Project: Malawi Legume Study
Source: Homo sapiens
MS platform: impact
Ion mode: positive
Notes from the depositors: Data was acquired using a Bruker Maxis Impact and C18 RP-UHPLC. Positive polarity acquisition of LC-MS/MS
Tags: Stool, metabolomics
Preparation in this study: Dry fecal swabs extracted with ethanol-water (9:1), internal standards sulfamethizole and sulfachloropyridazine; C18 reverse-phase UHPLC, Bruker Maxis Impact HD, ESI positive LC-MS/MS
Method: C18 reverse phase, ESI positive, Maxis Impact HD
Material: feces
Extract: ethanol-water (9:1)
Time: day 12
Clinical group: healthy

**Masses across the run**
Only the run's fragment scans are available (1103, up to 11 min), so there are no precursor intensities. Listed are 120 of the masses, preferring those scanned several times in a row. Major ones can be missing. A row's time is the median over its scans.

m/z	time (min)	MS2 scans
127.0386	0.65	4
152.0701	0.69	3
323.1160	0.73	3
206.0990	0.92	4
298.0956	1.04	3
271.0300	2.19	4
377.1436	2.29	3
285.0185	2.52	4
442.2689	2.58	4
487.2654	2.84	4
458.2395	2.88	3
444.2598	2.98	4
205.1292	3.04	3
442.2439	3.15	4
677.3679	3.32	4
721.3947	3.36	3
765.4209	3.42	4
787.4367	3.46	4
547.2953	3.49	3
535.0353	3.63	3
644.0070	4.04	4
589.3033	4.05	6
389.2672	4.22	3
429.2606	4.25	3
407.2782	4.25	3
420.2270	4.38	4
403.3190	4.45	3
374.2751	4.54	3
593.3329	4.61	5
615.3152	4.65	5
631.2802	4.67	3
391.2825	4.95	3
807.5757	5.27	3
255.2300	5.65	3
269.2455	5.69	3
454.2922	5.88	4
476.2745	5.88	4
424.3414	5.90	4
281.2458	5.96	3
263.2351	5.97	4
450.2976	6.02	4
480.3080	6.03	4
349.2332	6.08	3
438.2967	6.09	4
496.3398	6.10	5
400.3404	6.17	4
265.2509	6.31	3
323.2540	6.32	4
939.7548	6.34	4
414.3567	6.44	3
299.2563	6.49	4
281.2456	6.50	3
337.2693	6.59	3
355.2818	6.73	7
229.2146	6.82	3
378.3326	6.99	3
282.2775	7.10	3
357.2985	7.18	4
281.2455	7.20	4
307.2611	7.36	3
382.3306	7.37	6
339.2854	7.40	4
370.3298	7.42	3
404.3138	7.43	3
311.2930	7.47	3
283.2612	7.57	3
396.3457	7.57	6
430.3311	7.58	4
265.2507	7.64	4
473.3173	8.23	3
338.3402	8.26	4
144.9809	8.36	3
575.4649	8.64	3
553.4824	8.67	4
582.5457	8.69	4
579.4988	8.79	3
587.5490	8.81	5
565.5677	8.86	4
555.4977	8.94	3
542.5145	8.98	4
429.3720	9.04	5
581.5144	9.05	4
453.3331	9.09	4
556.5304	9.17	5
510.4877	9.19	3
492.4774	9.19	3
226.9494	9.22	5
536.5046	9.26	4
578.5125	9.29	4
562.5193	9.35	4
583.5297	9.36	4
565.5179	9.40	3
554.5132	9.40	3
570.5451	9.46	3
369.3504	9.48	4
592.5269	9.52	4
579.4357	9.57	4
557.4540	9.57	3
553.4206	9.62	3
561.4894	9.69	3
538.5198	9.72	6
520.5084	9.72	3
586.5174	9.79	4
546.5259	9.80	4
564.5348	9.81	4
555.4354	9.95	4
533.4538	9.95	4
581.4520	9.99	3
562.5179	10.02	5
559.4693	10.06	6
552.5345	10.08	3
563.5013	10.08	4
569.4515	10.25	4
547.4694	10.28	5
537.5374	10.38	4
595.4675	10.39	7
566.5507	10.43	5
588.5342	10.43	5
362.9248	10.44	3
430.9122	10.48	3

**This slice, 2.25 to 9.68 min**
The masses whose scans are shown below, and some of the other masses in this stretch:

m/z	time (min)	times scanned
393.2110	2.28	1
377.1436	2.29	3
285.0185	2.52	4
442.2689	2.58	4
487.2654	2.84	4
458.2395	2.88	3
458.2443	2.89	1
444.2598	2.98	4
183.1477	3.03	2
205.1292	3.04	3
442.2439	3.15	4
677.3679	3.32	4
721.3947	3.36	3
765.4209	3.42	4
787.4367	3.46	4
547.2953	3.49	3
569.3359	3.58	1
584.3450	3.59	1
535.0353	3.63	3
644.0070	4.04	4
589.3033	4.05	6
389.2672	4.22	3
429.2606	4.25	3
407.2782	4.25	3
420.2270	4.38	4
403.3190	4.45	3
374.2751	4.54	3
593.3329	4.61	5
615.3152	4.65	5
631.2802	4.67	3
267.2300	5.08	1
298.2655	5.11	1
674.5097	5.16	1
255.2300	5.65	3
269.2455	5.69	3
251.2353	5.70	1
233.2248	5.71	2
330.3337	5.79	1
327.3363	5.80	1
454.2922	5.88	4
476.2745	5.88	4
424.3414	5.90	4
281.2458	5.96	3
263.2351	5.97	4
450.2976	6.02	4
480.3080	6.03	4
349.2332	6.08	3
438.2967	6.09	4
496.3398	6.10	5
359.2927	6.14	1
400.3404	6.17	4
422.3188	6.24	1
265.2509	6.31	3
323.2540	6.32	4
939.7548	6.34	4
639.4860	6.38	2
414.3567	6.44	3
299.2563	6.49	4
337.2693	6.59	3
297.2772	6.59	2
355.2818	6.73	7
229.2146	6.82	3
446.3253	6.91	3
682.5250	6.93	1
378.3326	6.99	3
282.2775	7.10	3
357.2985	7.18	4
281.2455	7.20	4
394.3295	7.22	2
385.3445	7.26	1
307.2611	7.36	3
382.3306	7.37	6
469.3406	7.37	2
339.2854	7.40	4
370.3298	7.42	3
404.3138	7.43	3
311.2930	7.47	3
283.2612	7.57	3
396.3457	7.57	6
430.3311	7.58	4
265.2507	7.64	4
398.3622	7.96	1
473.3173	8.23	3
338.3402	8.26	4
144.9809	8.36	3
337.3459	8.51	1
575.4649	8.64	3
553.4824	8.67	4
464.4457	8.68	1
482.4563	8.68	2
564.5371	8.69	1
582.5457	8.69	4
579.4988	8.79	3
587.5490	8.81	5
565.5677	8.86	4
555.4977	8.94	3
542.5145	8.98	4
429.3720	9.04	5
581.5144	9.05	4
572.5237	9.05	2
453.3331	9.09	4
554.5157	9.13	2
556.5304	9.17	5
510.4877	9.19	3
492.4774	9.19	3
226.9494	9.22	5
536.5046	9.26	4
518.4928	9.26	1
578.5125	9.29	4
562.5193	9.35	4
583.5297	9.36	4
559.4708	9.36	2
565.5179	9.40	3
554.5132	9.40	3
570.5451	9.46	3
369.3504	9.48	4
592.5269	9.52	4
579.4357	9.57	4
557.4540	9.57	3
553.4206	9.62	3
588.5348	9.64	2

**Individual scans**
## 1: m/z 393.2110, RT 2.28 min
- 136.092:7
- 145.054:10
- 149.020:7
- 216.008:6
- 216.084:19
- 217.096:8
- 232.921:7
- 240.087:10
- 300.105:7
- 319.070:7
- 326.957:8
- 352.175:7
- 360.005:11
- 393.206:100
Ion formula probably C16H34NaO9+. This ion alone may not settle the call.

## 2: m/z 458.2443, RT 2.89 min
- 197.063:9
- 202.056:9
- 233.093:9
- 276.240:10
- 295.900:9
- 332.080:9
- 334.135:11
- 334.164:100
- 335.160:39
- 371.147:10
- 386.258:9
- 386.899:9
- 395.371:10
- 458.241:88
Formula: undetermined. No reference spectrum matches.

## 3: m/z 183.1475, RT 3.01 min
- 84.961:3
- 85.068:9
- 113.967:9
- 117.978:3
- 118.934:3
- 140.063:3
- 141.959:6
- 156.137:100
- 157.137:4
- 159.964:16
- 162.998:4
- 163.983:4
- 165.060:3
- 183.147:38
Ion C10H19N2O+, likely [M+H]+ of C10H18N2O; structure open. Confidence 0.90.
Assigned peaks: 156.137: C9H18NO+ | 183.147: precursor

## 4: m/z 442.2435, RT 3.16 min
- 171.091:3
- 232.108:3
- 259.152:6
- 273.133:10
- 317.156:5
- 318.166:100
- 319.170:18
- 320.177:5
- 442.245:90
Formula: undetermined. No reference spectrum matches.

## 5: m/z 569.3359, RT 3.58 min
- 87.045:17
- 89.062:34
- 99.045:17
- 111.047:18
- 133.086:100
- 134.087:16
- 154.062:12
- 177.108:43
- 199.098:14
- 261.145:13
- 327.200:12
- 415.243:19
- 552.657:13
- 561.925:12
By mass alone: 99.045 C5H7O2+, 87.045 C4H7O2+. Formula: undetermined. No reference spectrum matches.

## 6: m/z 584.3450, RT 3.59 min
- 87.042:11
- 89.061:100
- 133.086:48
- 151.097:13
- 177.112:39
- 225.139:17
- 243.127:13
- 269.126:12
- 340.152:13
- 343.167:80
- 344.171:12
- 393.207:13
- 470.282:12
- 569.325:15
Ion formula probably C30H50NO10+. The call may need more than this one scan. Some main peaks are unassigned, so the spectrum may be mixed.

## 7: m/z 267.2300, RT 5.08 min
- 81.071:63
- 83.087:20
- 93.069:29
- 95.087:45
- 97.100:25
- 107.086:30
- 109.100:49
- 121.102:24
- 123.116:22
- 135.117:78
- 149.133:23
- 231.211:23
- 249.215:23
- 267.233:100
Ion formula C17H31O2+; adduct and structure open. Confidence 0.99.
Assigned peaks: 81.071: C6H9+ | 93.069: C7H9+ | 95.087: C7H11+ | 97.100: C7H13+ | 107.086: C8H11+ | 109.100: C8H13+ | 121.102: C9H13+ | 123.116: C9H15+ | 135.117: C10H15+ | 149.133: C11H17+ | 231.211: C17H27+ | 267.233: precursor

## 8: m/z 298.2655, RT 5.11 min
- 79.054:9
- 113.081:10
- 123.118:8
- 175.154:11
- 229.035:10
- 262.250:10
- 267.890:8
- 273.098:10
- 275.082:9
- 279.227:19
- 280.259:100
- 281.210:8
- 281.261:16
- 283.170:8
By mass alone: 79.054 C6H7+. Formula: undetermined. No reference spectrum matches.

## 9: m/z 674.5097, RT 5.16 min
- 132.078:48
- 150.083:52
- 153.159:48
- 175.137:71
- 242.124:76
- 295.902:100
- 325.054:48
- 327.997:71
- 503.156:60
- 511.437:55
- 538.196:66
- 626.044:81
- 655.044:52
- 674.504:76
Ion formula probably C33H72NO12+. A better scan would help confirm this. Some main peaks are unassigned, so the spectrum may be mixed.

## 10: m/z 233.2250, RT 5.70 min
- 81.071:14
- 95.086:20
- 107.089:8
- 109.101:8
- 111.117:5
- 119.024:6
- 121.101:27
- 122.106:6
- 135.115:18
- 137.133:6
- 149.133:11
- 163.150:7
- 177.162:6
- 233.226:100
Ion formula C17H29+; adduct and structure open. A better scan would help confirm this. Confidence 0.98.
Structure candidates for C17H30O [M+H-H2O]+, most likely first: heptadeca-7,9,12-trien-6-ol, CCCCC=CCC=CC=CC(O)CCCCC (0.23) | C=CCCCCCC(O)C=CC=CCCCCC (in silico) (0.03) | not listed (0.74)
Assigned peaks: 81.071: C6H9+ | 95.086: C7H11+ | 109.101: C8H13+ | 111.117: C8H15+ | 121.101: C9H13+ | 135.115: C10H15+ | 137.133: C10H17+ | 149.133: C11H17+ | 177.162: C13H21+ | 233.226: precursor

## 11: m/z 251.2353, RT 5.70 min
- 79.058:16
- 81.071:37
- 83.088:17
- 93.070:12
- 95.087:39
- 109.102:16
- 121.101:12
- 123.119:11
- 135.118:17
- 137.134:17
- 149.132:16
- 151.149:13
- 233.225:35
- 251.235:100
Ion formula C17H31O+; adduct and structure open. Confidence 1.00.
Assigned peaks: 81.071: C6H9+ | 93.070: C7H9+ | 95.087: C7H11+ | 109.102: C8H13+ | 121.101: C9H13+ | 135.118: C10H15+ | 137.134: C10H17+ | 149.132: C11H17+ | 151.149: C11H19+ | 233.225: C17H29+ | 251.235: precursor

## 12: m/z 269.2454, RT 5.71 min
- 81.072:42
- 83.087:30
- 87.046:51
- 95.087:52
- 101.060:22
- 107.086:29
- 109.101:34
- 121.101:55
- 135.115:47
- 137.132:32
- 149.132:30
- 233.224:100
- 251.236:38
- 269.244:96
Ion formula C17H33O2+; adduct and structure open. Confidence 1.00.
Assigned peaks: 83.087: C6H11+ | 95.087: C7H11+ | 101.060: C5H9O2+ | 107.086: C8H11+ | 109.101: C8H13+ | 121.101: C9H13+ | 135.115: C10H15+ | 137.132: C10H17+ | 233.224: C17H29+ | 251.236: C17H31O+ | 269.244: precursor

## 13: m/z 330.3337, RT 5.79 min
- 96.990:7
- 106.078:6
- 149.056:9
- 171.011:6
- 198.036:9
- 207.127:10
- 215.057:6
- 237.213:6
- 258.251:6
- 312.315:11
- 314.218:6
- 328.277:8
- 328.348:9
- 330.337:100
Ion formula probably C20H44NO2+. A better scan would help confirm this.

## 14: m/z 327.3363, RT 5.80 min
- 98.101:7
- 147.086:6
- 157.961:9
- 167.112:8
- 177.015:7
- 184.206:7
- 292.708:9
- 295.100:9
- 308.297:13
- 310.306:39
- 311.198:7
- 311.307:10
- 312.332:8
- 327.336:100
Ion formula C20H43N2O+; adduct and structure open. A better scan would help confirm this.

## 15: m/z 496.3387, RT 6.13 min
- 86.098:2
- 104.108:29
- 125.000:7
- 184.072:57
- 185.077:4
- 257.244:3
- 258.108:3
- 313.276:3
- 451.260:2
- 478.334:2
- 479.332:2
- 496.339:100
Tentative: LPC 16:0 (C24H50NO7P, [M+H]+).
Assigned peaks: 104.108: C5H14NO+ | 125.000: C2H6O4P+ | 184.072: C5H15NO4P+ | 258.108: C8H21NO6P+ | 496.339: precursor

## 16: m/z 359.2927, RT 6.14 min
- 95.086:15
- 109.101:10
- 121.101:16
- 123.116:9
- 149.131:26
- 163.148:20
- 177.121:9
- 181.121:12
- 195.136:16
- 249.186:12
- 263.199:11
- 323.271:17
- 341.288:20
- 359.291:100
Ion formula C24H39O2+; adduct and structure open. Confidence 1.00. Likely class: Steroids and steroid derivatives.
Assigned peaks: 95.086: C7H11+ | 109.101: C8H13+ | 121.101: C9H13+ | 123.116: C9H15+ | 149.131: C11H17+ | 163.148: C12H19+ | 181.121: C11H17O2+ | 195.136: C12H19O2+ | 249.186: C16H25O2+ | 263.199: C17H27O2+ | 323.271: C24H35+ | 359.291: precursor

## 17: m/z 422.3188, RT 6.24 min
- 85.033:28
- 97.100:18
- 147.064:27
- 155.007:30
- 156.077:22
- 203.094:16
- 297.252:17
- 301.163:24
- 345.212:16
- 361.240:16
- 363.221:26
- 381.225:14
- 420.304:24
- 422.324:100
Ion formula probably C23H45NNaO4+. This ion alone may not settle the call.

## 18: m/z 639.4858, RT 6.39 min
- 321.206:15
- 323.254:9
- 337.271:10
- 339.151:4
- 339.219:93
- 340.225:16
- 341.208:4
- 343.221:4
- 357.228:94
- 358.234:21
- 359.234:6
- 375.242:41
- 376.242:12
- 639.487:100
Ion formula probably C36H67N2O7+. The call may need more than this one scan. Confidence 0.69.
Structure candidates for C36H66N2O7 [M+H]+, most likely first: CC(C)CCCCCCCC=CCCC(=O)OC(CCCCCCCCCCC(C)C)CC(=O)NCC(=O)NC(CO)C(=O)O (0.19) | CCCCCC=CCCCCCCCC(=O)OC(CCCCCCCC)CCCCCCC(=O)NCC(=O)NC(CO)C(=O)O (0.07) | not listed (0.74)
Assigned peaks: 321.206: C19H29O4+ | 343.221: C17H31N2O5+ | 357.228: C19H33O6+ | 639.487: precursor

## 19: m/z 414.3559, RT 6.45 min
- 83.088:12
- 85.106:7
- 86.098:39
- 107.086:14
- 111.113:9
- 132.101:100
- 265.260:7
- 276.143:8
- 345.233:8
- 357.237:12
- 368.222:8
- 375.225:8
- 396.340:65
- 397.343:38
Ion formula C24H48NO4+; adduct and structure open. Confidence 0.98. Likely class: Carboxylic acids and derivatives.
Assigned peaks: 86.098: C5H12N+ | 107.086: C8H11+ | 132.101: C6H14NO2+

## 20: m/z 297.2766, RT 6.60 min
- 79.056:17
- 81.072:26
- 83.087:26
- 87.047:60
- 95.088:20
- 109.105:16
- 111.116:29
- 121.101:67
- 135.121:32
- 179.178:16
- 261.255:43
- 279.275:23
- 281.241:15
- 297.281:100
Ion formula C19H37O2+; adduct and structure open. Some main peaks are unassigned, so the spectrum may be mixed.

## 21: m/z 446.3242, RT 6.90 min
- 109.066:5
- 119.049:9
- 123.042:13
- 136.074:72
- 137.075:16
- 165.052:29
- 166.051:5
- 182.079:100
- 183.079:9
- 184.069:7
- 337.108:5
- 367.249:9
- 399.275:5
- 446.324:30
Ion formula C27H44NO4+; adduct and structure open. Confidence 0.99. Likely class: Carboxylic acids and derivatives.
Assigned peaks: 119.049: C8H7O+ | 123.042: C7H7O2+ | 136.074: C8H10NO+ | 182.079: C9H12NO3+ | 183.079: C13H11O+ | 446.324: precursor

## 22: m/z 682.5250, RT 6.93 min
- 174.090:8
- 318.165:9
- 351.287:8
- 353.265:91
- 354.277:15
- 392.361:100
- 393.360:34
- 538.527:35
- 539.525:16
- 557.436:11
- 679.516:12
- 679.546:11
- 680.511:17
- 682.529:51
Candidate ion formulas, none certain: C39H72NO8+ 0.25. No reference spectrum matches.

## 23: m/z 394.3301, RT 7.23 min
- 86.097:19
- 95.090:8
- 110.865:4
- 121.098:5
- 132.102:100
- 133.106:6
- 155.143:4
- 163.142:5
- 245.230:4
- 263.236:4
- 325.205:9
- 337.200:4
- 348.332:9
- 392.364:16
A weak lead: FA 18:2 amide of leucine, C24H43NO3, [M+H]+. A better scan would help confirm this. Confidence 0.52.
Assigned peaks: 86.097: C5H12N+ | 132.102: C6H14NO2+ | 263.236: C18H31O+

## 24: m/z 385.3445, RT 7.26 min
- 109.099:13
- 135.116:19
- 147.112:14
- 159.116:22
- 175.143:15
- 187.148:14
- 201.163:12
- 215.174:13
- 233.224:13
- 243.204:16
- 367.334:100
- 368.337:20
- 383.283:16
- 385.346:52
Ion formula C27H45O+; adduct and structure open. Confidence 0.99. Likely class: Steroids and steroid derivatives.
Assigned peaks: 135.116: C10H15+ | 159.116: C12H15+ | 187.148: C14H19+ | 201.163: C15H21+ | 233.224: C17H29+ | 367.334: C27H43+ | 385.346: precursor

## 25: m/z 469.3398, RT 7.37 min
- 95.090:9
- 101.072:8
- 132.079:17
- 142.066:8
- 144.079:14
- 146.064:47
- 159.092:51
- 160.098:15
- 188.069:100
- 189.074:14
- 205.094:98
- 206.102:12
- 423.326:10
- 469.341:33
Ion C29H45N2O3+, likely [M+H]+ of C29H44N2O3; structure open. Confidence 0.90. Likely class: Carboxylic acids and derivatives.
Assigned peaks: 101.072: C4H9N2O+ | 132.079: C9H10N+ | 142.066: C10H8N+ | 144.079: C10H10N+ | 159.092: C10H11N2+ | 188.069: C11H10NO2+ | 469.341: precursor

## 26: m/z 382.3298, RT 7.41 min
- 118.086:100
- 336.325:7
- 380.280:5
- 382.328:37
Ion C23H44NO3+, likely [M+H]+ of C23H43NO3; structure open. Confidence 0.95. Likely class: Carboxylic acids and derivatives.
Assigned peaks: 118.086: C5H12NO2+ | 336.325: C22H42NO+ | 382.328: precursor

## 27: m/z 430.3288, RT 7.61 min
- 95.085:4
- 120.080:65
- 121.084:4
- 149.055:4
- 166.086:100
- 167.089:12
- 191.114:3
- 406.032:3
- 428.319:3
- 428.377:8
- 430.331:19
Ion C27H44NO3+, likely [M+H]+ of C27H43NO3; structure open. Confidence 0.95. Likely class: Carboxylic acids and derivatives.
Assigned peaks: 95.085: C7H11+ | 120.080: C8H10N+ | 166.086: C9H12NO2+ | 430.331: precursor

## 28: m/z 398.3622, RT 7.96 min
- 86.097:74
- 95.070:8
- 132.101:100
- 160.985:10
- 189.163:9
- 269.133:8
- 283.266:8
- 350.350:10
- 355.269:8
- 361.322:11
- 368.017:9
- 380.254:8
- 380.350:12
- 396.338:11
[M+H]+ of C24H47NO3; probably 4-methyl-2-(octadecanoylamino)pentanoic acid, CCCCCCCCCCCCCCCCCC(=O)NC(CC(C)C)C(=O)O or a near isomer. Confidence 0.76. Likely class: Carboxylic acids and derivatives.
Structure candidates for C24H47NO3 [M+H]+, most likely first: 4-methyl-2-(octadecanoylamino)pentanoic acid, CCCCCCCCCCCCCCCCCC(=O)NC(CC(C)C)C(=O)O (0.47) | 2-(octadecanoylamino)hexanoic acid, CCCCCCCCCCCCCCCCCC(=O)NC(CCCC)C(=O)O (0.15) | not listed (0.38)
Assigned peaks: 86.097: C5H12N+ | 132.101: C6H14NO2+ | 189.163: C14H21+ | 380.350: C24H46NO2+

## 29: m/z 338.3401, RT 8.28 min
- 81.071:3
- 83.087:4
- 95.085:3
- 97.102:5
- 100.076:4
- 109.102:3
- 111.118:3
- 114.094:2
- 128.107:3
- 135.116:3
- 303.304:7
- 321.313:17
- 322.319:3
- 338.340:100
Lipid FA 22:1 amide (C22H43NO, [M+H]+), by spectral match. Double-bond position and branching are not determined. Class: fatty acid amide.
Assigned peaks: 81.071: C6H9+ | 83.087: C6H11+ | 95.085: C7H11+ | 97.102: C7H13+ | 100.076: C5H10NO+ | 109.102: C8H13+ | 128.107: C7H14NO+ | 135.116: C10H15+ | 303.304: C22H39+ | 321.313: C22H41O+ | 338.340: precursor

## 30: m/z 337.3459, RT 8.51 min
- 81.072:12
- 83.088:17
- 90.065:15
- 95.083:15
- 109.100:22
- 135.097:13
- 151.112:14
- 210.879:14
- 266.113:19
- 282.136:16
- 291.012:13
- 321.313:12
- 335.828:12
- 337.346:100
Ion formula probably C23H45O+. This ion alone may not settle the call.

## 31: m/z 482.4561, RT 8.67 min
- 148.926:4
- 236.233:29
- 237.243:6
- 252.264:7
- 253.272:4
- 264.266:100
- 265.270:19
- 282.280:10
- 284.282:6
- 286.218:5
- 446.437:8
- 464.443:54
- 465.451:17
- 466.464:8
Level 3: Cer 18:1;O2/12:0 | C30H59NO3 | [M+H]+.
Assigned peaks: 264.266: C18H34N+ | 282.280: C18H36NO+ | 446.437: C30H56NO+ | 464.443: C30H58NO2+

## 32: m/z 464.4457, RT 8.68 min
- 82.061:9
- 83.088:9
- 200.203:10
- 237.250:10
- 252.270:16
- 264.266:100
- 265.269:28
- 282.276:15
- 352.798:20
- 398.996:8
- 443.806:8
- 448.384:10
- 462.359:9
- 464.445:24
Appears at about the same time as scan 31, and the two masses fit one molecule, C30H59NO3, as [M+H]+ there and [M+H-H2O]+ here. The ion is then C30H58NO2+.
Assigned peaks: 252.270: C17H34N+ | 264.266: C18H34N+ | 282.276: C18H36NO+ | 464.445: precursor

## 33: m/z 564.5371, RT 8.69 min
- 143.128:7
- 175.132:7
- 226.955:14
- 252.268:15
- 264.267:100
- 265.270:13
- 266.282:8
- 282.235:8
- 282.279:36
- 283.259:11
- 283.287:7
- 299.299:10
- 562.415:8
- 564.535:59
Probably Cer 36:2;O2, C36H69NO3, as [M+H]+. Confidence 0.76.
Assigned peaks: 175.132: C9H19O3+ | 252.268: C17H34N+ | 264.267: C18H34N+ | 266.282: C18H36N+ | 282.279: C18H36NO+ | 564.535: precursor

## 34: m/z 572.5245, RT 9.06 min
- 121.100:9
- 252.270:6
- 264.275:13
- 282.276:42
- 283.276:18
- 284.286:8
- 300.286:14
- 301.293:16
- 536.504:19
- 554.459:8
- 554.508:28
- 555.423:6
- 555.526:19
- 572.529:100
A weak lead: Cer 34:0;O4, C34H69NO5, [M+H]+. Confidence 0.57.
Assigned peaks: 121.100: C9H13+ | 252.270: C17H34N+ | 282.276: C18H36NO+ | 300.286: C18H38NO2+ | 536.504: C34H66NO3+ | 554.508: C34H68NO4+

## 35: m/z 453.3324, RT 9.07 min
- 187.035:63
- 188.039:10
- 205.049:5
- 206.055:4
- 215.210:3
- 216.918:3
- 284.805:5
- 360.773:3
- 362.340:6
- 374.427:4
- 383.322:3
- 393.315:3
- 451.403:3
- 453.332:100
Ion formula probably C30H45O3+. A better scan would help confirm this.

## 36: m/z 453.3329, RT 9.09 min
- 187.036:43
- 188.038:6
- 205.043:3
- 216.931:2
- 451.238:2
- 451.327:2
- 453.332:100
Ion formula probably C30H45O3+. A better scan would help confirm this.

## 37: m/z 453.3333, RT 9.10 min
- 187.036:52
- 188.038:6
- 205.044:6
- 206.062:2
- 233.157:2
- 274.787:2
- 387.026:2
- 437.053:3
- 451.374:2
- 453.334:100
Ion formula probably C30H45O3+. A better scan would help confirm this. Confidence 0.80.
Assigned peaks: 187.036: C11H7O3+ | 453.334: precursor

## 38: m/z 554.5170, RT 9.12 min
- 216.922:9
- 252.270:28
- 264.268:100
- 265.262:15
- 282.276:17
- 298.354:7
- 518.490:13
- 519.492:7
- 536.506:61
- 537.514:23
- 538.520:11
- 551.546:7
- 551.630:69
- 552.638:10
Comes out with scan 34, and the two masses fit one molecule, C34H69NO5, as [M+H]+ there and [M+H-H2O]+ here. The ion is then C34H68NO4+.
Assigned peaks: 252.270: C17H34N+ | 264.268: C18H34N+ | 282.276: C18H36NO+ | 518.490: C34H64NO2+ | 536.506: C34H66NO3+

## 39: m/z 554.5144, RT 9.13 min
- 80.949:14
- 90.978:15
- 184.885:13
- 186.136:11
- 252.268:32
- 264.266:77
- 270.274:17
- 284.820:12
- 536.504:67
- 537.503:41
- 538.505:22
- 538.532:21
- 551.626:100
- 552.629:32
Appears at about the same time as scan 34, and the two masses fit one molecule, C34H69NO5, as [M+H]+ there and [M+H-H2O]+ here. So this ion is probably C34H68NO4+.

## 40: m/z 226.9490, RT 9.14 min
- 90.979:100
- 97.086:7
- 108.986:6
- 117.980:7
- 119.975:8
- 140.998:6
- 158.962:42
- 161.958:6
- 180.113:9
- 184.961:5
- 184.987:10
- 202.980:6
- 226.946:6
Reads as salt cluster ion. A better scan would help confirm this. Confidence 0.95.

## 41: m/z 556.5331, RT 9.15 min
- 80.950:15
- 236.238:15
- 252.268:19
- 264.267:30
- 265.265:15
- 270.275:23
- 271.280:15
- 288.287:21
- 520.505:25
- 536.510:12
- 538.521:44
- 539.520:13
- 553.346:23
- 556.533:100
Ion formula C34H70NO4+; adduct and structure open. A better scan would help confirm this.

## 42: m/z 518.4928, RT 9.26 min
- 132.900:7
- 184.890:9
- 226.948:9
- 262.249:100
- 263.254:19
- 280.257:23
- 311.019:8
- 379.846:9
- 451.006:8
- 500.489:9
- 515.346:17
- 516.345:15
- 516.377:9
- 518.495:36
Ion formula probably C34H64NO2+. Confidence 0.80.
Assigned peaks: 262.249: C18H32N+ | 518.495: precursor

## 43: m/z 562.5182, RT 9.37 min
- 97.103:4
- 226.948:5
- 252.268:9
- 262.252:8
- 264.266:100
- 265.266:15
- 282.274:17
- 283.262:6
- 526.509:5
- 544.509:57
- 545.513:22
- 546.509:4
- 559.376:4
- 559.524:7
Ion C36H68NO3+, likely [M+H]+ of C36H67NO3; structure open. Confidence 0.96. Likely class: Sphingolipids.
Assigned peaks: 252.268: C17H34N+ | 262.252: C18H32N+ | 264.266: C18H34N+ | 283.262: C18H35O2+ | 544.509: C36H66NO2+

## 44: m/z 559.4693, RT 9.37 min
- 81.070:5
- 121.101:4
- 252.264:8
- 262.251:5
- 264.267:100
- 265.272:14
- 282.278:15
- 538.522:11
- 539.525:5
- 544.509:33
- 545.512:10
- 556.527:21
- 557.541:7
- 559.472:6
Ion formula C34H64NaO4+; adduct and structure open. This ion alone may not settle the call. Some main peaks are unassigned, so the spectrum may be mixed.

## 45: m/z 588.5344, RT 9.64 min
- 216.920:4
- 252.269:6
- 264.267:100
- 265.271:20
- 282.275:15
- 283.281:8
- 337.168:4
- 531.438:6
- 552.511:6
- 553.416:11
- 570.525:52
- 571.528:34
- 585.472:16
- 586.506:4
Ion C38H70NO3+, likely [M+H]+ of C38H69NO3; structure open. Confidence 0.95. Likely class: Sphingolipids.
Assigned peaks: 252.269: C17H34N+ | 264.267: C18H34N+ | 282.275: C18H36NO+ | 552.511: C38H66NO+ | 570.525: C38H68NO2+

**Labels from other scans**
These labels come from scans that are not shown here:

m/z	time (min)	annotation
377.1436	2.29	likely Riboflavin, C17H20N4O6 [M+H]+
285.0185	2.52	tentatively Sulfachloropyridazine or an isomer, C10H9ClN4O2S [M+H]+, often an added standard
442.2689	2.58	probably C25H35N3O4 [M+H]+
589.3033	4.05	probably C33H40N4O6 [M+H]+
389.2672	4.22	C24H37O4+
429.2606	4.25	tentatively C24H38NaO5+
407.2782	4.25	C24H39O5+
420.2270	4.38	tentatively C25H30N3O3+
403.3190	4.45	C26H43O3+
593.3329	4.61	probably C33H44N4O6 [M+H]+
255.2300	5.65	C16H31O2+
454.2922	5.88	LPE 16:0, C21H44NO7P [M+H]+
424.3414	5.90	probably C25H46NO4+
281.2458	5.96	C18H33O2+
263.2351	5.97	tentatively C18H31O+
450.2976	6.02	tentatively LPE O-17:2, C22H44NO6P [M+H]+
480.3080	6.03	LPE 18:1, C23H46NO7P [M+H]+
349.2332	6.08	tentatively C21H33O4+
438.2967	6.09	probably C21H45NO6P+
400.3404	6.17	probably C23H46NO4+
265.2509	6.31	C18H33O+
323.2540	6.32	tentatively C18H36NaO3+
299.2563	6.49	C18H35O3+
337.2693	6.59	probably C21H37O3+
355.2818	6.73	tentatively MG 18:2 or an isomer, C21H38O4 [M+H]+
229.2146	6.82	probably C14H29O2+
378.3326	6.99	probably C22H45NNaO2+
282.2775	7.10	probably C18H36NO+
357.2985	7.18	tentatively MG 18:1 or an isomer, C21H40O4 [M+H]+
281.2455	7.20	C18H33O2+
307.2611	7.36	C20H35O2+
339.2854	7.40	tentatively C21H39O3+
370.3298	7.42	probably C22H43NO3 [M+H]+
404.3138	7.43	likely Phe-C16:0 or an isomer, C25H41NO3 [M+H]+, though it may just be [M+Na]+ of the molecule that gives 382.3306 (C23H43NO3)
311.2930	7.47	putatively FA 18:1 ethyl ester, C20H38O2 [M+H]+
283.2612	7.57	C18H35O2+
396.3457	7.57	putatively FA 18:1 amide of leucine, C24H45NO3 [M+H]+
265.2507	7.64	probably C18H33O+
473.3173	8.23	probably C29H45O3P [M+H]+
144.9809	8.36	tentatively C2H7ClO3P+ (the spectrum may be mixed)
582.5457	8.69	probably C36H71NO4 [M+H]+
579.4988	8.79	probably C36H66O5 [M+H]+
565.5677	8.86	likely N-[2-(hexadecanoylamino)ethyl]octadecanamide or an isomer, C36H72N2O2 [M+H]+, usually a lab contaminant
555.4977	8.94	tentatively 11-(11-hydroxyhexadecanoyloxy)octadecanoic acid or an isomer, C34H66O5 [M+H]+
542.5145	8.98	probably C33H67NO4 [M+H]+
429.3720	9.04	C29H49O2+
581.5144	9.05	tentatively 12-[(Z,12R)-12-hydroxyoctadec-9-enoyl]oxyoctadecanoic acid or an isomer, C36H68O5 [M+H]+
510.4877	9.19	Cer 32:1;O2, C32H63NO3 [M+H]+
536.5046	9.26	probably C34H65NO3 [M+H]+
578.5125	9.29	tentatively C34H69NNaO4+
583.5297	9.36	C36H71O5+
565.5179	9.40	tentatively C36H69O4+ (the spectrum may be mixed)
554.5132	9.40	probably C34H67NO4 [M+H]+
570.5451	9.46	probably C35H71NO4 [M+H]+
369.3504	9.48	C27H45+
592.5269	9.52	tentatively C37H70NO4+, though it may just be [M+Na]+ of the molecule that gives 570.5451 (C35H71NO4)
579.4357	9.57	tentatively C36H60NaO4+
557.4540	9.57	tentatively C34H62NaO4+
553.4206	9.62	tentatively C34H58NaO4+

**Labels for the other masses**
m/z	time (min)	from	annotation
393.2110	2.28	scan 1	tentatively C16H34NaO9+
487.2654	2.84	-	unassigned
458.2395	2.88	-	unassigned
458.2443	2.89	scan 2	unassigned
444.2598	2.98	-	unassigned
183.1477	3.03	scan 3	probably C10H18N2O [M+H]+
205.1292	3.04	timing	probably [M+Na]+ of the molecule that gives 183.1477 (C10H18N2O)
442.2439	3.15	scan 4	unassigned
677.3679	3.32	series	likely an ethoxylated polymer, in a series 44.026 Da apart in neutral mass
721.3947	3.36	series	likely an ethoxylated polymer, in a series 44.026 Da apart in neutral mass
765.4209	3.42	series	likely an ethoxylated polymer, in a series 44.026 Da apart in neutral mass
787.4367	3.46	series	likely an ethoxylated polymer, in a series 44.026 Da apart in neutral mass
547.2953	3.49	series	likely an ethoxylated polymer, in a series 44.026 Da apart in neutral mass
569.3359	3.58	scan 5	unassigned
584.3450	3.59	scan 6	tentatively C30H50NO10+ (the spectrum may be mixed)
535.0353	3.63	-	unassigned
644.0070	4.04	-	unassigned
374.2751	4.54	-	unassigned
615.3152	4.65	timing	probably [M+Na]+ of the molecule that gives 593.3329 (C33H44N4O6)
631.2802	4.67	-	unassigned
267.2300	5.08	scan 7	C17H31O2+
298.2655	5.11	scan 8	unassigned
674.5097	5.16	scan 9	tentatively C33H72NO12+ (the spectrum may be mixed)
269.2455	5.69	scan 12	C17H33O2+
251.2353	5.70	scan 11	C17H31O+
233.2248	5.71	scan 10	probably C17H29+
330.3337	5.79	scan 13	tentatively C20H44NO2+
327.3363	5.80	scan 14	probably C20H43N2O+
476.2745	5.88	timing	probably [M+Na]+ of the molecule that gives 454.2922 (LPE 16:0)
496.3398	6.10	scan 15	tentatively LPC 16:0 or an isomer, C24H50NO7P [M+H]+
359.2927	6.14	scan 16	C24H39O2+
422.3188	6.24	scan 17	tentatively C23H45NNaO4+
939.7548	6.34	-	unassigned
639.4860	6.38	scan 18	tentatively C36H67N2O7+
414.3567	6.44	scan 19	C24H48NO4+
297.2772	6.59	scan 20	probably C19H37O2+ (the spectrum may be mixed)
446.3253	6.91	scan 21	C27H44NO4+
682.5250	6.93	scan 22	unassigned
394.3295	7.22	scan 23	tentatively FA 18:2 amide of leucine, C24H43NO3 [M+H]+
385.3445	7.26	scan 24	C27H45O+
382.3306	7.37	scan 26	probably C23H43NO3 [M+H]+
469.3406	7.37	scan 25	probably C29H44N2O3 [M+H]+
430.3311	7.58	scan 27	probably C27H43NO3 [M+H]+
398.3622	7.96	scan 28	likely 4-methyl-2-(octadecanoylamino)pentanoic acid or an isomer, C24H47NO3 [M+H]+
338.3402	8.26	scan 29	putatively FA 22:1 amide, C22H43NO [M+H]+, usually a lab contaminant
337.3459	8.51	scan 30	tentatively C23H45O+
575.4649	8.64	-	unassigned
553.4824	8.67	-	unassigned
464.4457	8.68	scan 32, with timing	probably [M+H-H2O]+ of the molecule that gives 482.4563 (Cer 18:1;O2/12:0)
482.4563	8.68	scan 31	Cer 18:1;O2/12:0, C30H59NO3 [M+H]+
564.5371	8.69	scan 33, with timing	likely Cer 36:2;O2, C36H69NO3 [M+H]+, though it may just be [M+H-H2O]+ of the molecule that gives 582.5457 (C36H71NO4)
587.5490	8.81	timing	probably [M+Na]+ of the molecule that gives 565.5677 (likely N-[2-(hexadecanoylamino)ethyl]octadecanamide or an isomer), usually a lab contaminant
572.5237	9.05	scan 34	tentatively Cer 34:0;O4, C34H69NO5 [M+H]+
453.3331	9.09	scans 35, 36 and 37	tentatively C30H45O3+
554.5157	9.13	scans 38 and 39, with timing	probably [M+H-H2O]+ of the molecule that gives 572.5237 (tentatively Cer 34:0;O4)
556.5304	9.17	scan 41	probably C34H70NO4+
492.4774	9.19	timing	probably [M+H-H2O]+ of the molecule that gives 510.4877 (Cer 32:1;O2)
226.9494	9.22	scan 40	probably a salt cluster ion
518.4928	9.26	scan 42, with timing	probably [M+H-H2O]+ of the molecule that gives 536.5046 (C34H65NO3)
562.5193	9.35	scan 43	probably C36H67NO3 [M+H]+
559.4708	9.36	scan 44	probably C34H64NaO4+ (the spectrum may be mixed)
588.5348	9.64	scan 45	probably C38H69NO3 [M+H]+

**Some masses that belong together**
- At 3.03 min, 2 masses probably come from one molecule, C10H18N2O: 183.1477 [M+H]+ and 205.1292 [M+Na]+.
- At 4.61 min, 2 masses probably come from one molecule, C33H44N4O6: 593.3329 [M+H]+ and 615.3152 [M+Na]+.
- At 5.88 min, 2 masses probably come from one molecule, LPE 16:0 (C21H44NO7P): 454.2922 [M+H]+ and 476.2745 [M+Na]+.
- At 8.68 min, 2 masses probably come from one molecule, Cer 18:1;O2/12:0 (C30H59NO3): 482.4563 [M+H]+ and 464.4457 [M+H-H2O]+.
- At 8.86 min, 2 masses probably come from one molecule, likely N-[2-(hexadecanoylamino)ethyl]octadecanamide or an isomer (C36H72N2O2), usually a lab contaminant: 565.5677 [M+H]+ and 587.5490 [M+Na]+.
- At 9.05 min, 2 masses probably come from one molecule, tentatively Cer 34:0;O4 (C34H69NO5): 572.5237 [M+H]+ and 554.5157 [M+H-H2O]+.
- At 9.19 min, 2 masses probably come from one molecule, Cer 32:1;O2 (C32H63NO3): 510.4877 [M+H]+ and 492.4774 [M+H-H2O]+.
- At 9.26 min, 2 masses probably come from one molecule, C34H65NO3: 536.5046 [M+H]+ and 518.4928 [M+H-H2O]+.